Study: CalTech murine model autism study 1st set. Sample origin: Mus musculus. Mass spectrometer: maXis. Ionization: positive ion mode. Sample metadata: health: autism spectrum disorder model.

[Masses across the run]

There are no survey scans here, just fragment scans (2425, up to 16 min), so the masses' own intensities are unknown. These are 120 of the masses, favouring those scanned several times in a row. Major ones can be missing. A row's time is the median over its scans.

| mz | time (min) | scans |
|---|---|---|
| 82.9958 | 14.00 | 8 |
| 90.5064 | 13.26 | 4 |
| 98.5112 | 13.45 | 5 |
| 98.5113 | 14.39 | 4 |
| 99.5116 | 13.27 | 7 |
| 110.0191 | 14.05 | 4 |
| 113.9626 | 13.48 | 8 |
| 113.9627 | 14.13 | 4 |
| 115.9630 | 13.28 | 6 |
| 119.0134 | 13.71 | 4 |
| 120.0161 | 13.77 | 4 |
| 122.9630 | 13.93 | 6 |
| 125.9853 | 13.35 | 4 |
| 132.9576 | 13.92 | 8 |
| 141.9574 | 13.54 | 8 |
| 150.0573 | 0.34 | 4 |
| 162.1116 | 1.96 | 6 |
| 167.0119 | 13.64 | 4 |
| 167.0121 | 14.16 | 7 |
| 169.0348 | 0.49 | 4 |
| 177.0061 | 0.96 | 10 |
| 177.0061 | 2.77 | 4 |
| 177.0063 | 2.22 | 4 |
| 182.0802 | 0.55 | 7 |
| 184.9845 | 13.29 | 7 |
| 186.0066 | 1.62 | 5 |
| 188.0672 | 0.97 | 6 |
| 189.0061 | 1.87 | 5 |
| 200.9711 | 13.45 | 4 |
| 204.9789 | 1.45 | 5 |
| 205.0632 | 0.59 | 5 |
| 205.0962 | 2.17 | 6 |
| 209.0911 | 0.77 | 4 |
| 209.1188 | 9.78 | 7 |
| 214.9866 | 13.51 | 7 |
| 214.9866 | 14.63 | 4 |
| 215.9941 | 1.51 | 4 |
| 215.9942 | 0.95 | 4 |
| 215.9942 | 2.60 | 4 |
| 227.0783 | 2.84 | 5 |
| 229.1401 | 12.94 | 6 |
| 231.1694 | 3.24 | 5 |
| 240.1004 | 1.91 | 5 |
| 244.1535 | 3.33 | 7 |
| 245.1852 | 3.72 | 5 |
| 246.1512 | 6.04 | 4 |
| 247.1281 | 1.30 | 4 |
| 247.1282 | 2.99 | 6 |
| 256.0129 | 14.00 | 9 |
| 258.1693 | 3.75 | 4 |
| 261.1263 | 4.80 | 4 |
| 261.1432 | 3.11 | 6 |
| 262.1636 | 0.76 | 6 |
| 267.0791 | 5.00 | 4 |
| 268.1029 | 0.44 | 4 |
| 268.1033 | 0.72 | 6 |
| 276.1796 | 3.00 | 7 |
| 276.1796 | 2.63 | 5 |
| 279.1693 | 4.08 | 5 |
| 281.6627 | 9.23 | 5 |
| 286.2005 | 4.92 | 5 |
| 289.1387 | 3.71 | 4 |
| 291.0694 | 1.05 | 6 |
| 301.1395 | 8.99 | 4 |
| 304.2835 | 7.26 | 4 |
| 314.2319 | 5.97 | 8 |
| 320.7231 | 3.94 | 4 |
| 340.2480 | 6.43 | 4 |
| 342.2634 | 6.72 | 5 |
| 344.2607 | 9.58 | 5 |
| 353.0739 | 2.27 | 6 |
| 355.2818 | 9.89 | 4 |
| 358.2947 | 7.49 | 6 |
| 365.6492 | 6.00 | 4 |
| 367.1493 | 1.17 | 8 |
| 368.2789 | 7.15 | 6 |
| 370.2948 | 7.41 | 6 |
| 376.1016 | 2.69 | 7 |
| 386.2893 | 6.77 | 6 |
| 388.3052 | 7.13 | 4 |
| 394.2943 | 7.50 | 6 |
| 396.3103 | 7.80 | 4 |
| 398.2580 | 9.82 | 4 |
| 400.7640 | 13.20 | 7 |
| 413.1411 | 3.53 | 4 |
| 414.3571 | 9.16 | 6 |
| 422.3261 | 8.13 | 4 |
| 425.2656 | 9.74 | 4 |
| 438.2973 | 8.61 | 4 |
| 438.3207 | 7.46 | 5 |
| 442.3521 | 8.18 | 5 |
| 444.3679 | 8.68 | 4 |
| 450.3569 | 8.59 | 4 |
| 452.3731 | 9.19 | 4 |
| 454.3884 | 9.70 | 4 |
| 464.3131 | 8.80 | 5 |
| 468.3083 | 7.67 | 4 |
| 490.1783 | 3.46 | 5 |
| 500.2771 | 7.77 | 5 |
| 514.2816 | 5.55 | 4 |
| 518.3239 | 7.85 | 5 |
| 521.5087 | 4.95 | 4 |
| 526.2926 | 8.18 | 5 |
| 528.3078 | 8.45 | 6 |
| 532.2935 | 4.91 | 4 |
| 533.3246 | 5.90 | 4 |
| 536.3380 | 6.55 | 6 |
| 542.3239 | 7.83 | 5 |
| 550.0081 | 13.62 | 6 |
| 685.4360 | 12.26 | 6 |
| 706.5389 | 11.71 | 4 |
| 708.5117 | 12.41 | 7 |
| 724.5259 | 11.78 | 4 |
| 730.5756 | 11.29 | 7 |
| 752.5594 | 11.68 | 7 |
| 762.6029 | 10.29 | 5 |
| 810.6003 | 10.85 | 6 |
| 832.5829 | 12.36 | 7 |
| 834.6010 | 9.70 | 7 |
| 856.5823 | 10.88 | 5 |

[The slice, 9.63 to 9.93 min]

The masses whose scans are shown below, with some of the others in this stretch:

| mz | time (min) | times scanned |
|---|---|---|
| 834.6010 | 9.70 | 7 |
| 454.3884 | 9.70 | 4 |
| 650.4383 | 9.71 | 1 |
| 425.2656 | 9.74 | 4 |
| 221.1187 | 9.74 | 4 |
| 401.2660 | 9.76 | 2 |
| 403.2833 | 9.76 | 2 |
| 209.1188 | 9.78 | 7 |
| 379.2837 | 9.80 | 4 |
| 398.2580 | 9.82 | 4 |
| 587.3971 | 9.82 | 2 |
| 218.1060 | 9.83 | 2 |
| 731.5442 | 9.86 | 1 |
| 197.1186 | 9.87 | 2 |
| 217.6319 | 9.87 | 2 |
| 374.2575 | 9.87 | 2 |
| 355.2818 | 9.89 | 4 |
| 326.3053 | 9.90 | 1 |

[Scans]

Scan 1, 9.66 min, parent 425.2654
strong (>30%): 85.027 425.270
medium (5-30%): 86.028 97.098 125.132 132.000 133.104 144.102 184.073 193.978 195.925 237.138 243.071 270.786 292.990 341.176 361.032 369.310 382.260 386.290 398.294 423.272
Small ions: 144.102 C7H14NO2+, 125.132 C9H17+.

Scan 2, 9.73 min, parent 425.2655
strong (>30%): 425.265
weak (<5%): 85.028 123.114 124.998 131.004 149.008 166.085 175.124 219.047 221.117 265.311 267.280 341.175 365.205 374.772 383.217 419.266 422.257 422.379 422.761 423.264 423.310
The ion is C25H38NaO4+. This ion alone may not settle the call.

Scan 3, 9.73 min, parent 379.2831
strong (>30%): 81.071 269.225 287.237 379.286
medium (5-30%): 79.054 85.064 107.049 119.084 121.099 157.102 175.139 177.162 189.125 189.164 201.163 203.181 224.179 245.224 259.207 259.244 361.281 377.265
Small ions: 79.054 C6H7+.

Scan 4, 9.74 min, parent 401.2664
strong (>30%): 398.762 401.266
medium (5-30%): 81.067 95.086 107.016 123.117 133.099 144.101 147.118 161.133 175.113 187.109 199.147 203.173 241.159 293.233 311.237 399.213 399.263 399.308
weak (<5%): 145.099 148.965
The ion is C23H38NaO4+. This ion alone may not settle the call.

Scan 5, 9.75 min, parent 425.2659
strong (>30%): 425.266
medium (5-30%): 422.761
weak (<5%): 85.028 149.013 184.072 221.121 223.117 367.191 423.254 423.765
Tentative composition C25H38NaO4+. This ion alone may not settle the call.

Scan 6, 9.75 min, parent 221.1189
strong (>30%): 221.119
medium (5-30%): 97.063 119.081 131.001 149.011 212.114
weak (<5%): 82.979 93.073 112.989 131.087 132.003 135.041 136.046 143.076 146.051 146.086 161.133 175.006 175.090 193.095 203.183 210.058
Precursor loses C2H5NO2 to 146.086.

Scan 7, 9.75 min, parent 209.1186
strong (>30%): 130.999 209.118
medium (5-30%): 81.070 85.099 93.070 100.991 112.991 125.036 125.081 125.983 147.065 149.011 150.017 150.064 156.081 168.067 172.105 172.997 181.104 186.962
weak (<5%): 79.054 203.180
Small ions: 156.081 C11H10N+, 93.070 C7H9+, 81.070 C6H9+, 79.054 C6H7+.

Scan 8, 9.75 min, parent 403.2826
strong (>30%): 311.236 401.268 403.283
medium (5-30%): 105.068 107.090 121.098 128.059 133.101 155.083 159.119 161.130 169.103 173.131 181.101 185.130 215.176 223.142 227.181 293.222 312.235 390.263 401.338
Tentative composition C25H39O4+.

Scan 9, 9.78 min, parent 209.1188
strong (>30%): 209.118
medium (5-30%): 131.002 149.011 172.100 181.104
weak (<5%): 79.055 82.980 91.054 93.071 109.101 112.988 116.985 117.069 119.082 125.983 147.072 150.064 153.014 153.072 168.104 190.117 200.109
Small ions: 109.101 C8H13+, 91.054 C7H7+, 79.055 C6H7+.

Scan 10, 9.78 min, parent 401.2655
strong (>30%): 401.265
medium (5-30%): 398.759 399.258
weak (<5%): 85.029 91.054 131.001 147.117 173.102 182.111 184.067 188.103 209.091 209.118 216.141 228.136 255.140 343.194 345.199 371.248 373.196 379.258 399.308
Tentative composition C23H38NaO4+. This ion alone may not settle the call.

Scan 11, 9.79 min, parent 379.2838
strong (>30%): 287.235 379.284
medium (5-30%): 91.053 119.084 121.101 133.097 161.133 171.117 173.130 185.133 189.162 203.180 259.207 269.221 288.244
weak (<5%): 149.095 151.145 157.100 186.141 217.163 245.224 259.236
Likely formula C23H38O4 ([M+H]+, ion C23H39O4+). Estimated probability 0.92.
Peak assignments: 379.284 C23H39O4+ precursor; 287.235 C20H31O+ (loss of C3H8O3); 245.224 C18H29+ (loss of C5H10O4); 189.162 C14H21+ (loss of C9H18O4); 185.133 C14H17+; 171.117 C13H15+; 161.133 C12H17+; 157.100 C12H13+; 149.095 C10H13O+; 121.101 C9H13+; 119.084 C9H11+; 91.053 C7H7+

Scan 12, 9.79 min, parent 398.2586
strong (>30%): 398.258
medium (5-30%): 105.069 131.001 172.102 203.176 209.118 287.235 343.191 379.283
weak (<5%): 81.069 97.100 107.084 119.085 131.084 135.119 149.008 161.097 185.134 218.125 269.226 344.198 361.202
Small ions: 105.069 C8H9+, 97.100 C7H13+.

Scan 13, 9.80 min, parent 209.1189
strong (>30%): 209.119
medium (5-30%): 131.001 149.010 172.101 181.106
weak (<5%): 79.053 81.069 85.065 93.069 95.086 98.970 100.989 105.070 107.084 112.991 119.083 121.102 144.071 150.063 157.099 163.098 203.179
Small ions: 105.070 C8H9+, 95.086 C7H11+.

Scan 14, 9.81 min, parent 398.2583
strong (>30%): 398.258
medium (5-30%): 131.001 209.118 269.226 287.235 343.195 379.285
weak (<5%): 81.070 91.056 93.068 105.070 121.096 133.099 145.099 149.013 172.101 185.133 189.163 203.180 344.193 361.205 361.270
Small ions: 105.070 C8H9+, 81.070 C6H9+.

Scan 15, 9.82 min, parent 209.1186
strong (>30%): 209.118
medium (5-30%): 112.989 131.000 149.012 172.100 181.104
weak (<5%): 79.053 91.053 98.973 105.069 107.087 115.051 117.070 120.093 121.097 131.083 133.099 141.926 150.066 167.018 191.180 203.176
Small ions: 117.070 C9H9+, 105.069 C8H9+.

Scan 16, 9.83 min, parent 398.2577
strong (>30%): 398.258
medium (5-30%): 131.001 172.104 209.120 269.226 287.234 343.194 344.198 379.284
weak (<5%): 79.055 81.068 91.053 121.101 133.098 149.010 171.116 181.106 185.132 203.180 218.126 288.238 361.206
Small ions: 171.116 C13H15+, 121.101 C9H13+, 79.055 C6H7+.

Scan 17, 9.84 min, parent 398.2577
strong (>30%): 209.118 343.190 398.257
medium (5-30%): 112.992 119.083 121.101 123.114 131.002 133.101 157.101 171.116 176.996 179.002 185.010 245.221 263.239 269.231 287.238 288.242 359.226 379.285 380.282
Small ions: 171.116 C13H15+, 157.101 C12H13+, 133.101 C10H13+, 121.101 C9H13+.

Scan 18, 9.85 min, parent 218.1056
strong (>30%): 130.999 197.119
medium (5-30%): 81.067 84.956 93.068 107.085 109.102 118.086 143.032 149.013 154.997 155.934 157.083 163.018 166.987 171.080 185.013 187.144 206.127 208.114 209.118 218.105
Small ions: 109.102 C8H13+.

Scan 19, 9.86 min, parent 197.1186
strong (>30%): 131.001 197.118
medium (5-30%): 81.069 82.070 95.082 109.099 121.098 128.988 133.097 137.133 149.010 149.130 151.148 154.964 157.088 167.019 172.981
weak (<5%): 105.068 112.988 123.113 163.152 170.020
Small ions: 137.133 C10H17+.

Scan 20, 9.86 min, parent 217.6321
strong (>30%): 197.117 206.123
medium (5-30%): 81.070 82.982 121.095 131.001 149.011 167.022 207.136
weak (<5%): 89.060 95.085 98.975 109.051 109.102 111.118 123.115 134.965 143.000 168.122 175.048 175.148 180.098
No annotation.

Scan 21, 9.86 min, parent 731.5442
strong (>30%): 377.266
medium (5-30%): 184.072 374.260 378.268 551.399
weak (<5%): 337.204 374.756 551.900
The ion is C42H76NaO8+. Estimated probability 0.99.

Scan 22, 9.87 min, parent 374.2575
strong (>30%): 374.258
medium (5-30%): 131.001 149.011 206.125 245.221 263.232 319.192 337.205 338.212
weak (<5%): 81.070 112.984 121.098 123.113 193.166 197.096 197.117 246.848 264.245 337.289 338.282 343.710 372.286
Precursor loses HCl to 338.282. Small ions: 81.070 C6H9+.

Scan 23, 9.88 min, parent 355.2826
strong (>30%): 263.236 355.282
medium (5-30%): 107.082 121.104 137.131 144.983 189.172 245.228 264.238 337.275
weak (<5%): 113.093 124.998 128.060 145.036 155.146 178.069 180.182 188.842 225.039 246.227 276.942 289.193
A weak lead: MG 18:2, C21H38O4, [M+H]+.

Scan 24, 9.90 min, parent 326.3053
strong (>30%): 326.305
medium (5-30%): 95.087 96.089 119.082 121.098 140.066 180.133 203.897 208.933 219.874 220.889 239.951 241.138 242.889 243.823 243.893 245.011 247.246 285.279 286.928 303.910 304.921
Tentative composition C20H40NO2+. Some main peaks are unassigned, so the spectrum may be mixed.

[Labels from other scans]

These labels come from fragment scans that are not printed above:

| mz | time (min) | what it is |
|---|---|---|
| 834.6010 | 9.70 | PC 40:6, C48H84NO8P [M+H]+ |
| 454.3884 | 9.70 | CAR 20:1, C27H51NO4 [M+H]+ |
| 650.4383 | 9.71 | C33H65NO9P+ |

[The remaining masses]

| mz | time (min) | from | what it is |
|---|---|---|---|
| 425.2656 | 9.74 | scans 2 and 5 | probably C25H38NaO4+ |
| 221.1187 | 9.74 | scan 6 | unassigned |
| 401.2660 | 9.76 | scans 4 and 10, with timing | probably [M+Na]+ of the molecule that gives 379.2837 (C23H38O4) |
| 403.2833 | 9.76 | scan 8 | tentatively C25H39O4+ |
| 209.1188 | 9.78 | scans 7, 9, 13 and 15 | unassigned |
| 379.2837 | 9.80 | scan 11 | probably C23H38O4 [M+H]+ |
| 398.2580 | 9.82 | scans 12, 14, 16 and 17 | unassigned |
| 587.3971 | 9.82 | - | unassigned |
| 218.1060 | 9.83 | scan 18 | unassigned |
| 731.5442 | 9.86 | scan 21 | C42H76NaO8+ |
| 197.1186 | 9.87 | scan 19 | unassigned |
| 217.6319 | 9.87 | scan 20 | unassigned |
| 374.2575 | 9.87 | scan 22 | unassigned |
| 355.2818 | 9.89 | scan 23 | tentatively MG 18:2, C21H38O4 [M+H]+ |
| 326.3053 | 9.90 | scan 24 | tentatively C20H40NO2+ (the spectrum may be mixed) |

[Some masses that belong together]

- At 9.80 min, 2 masses probably come from one molecule, C23H38O4: 379.2837 [M+H]+ and 401.2660 [M+Na]+.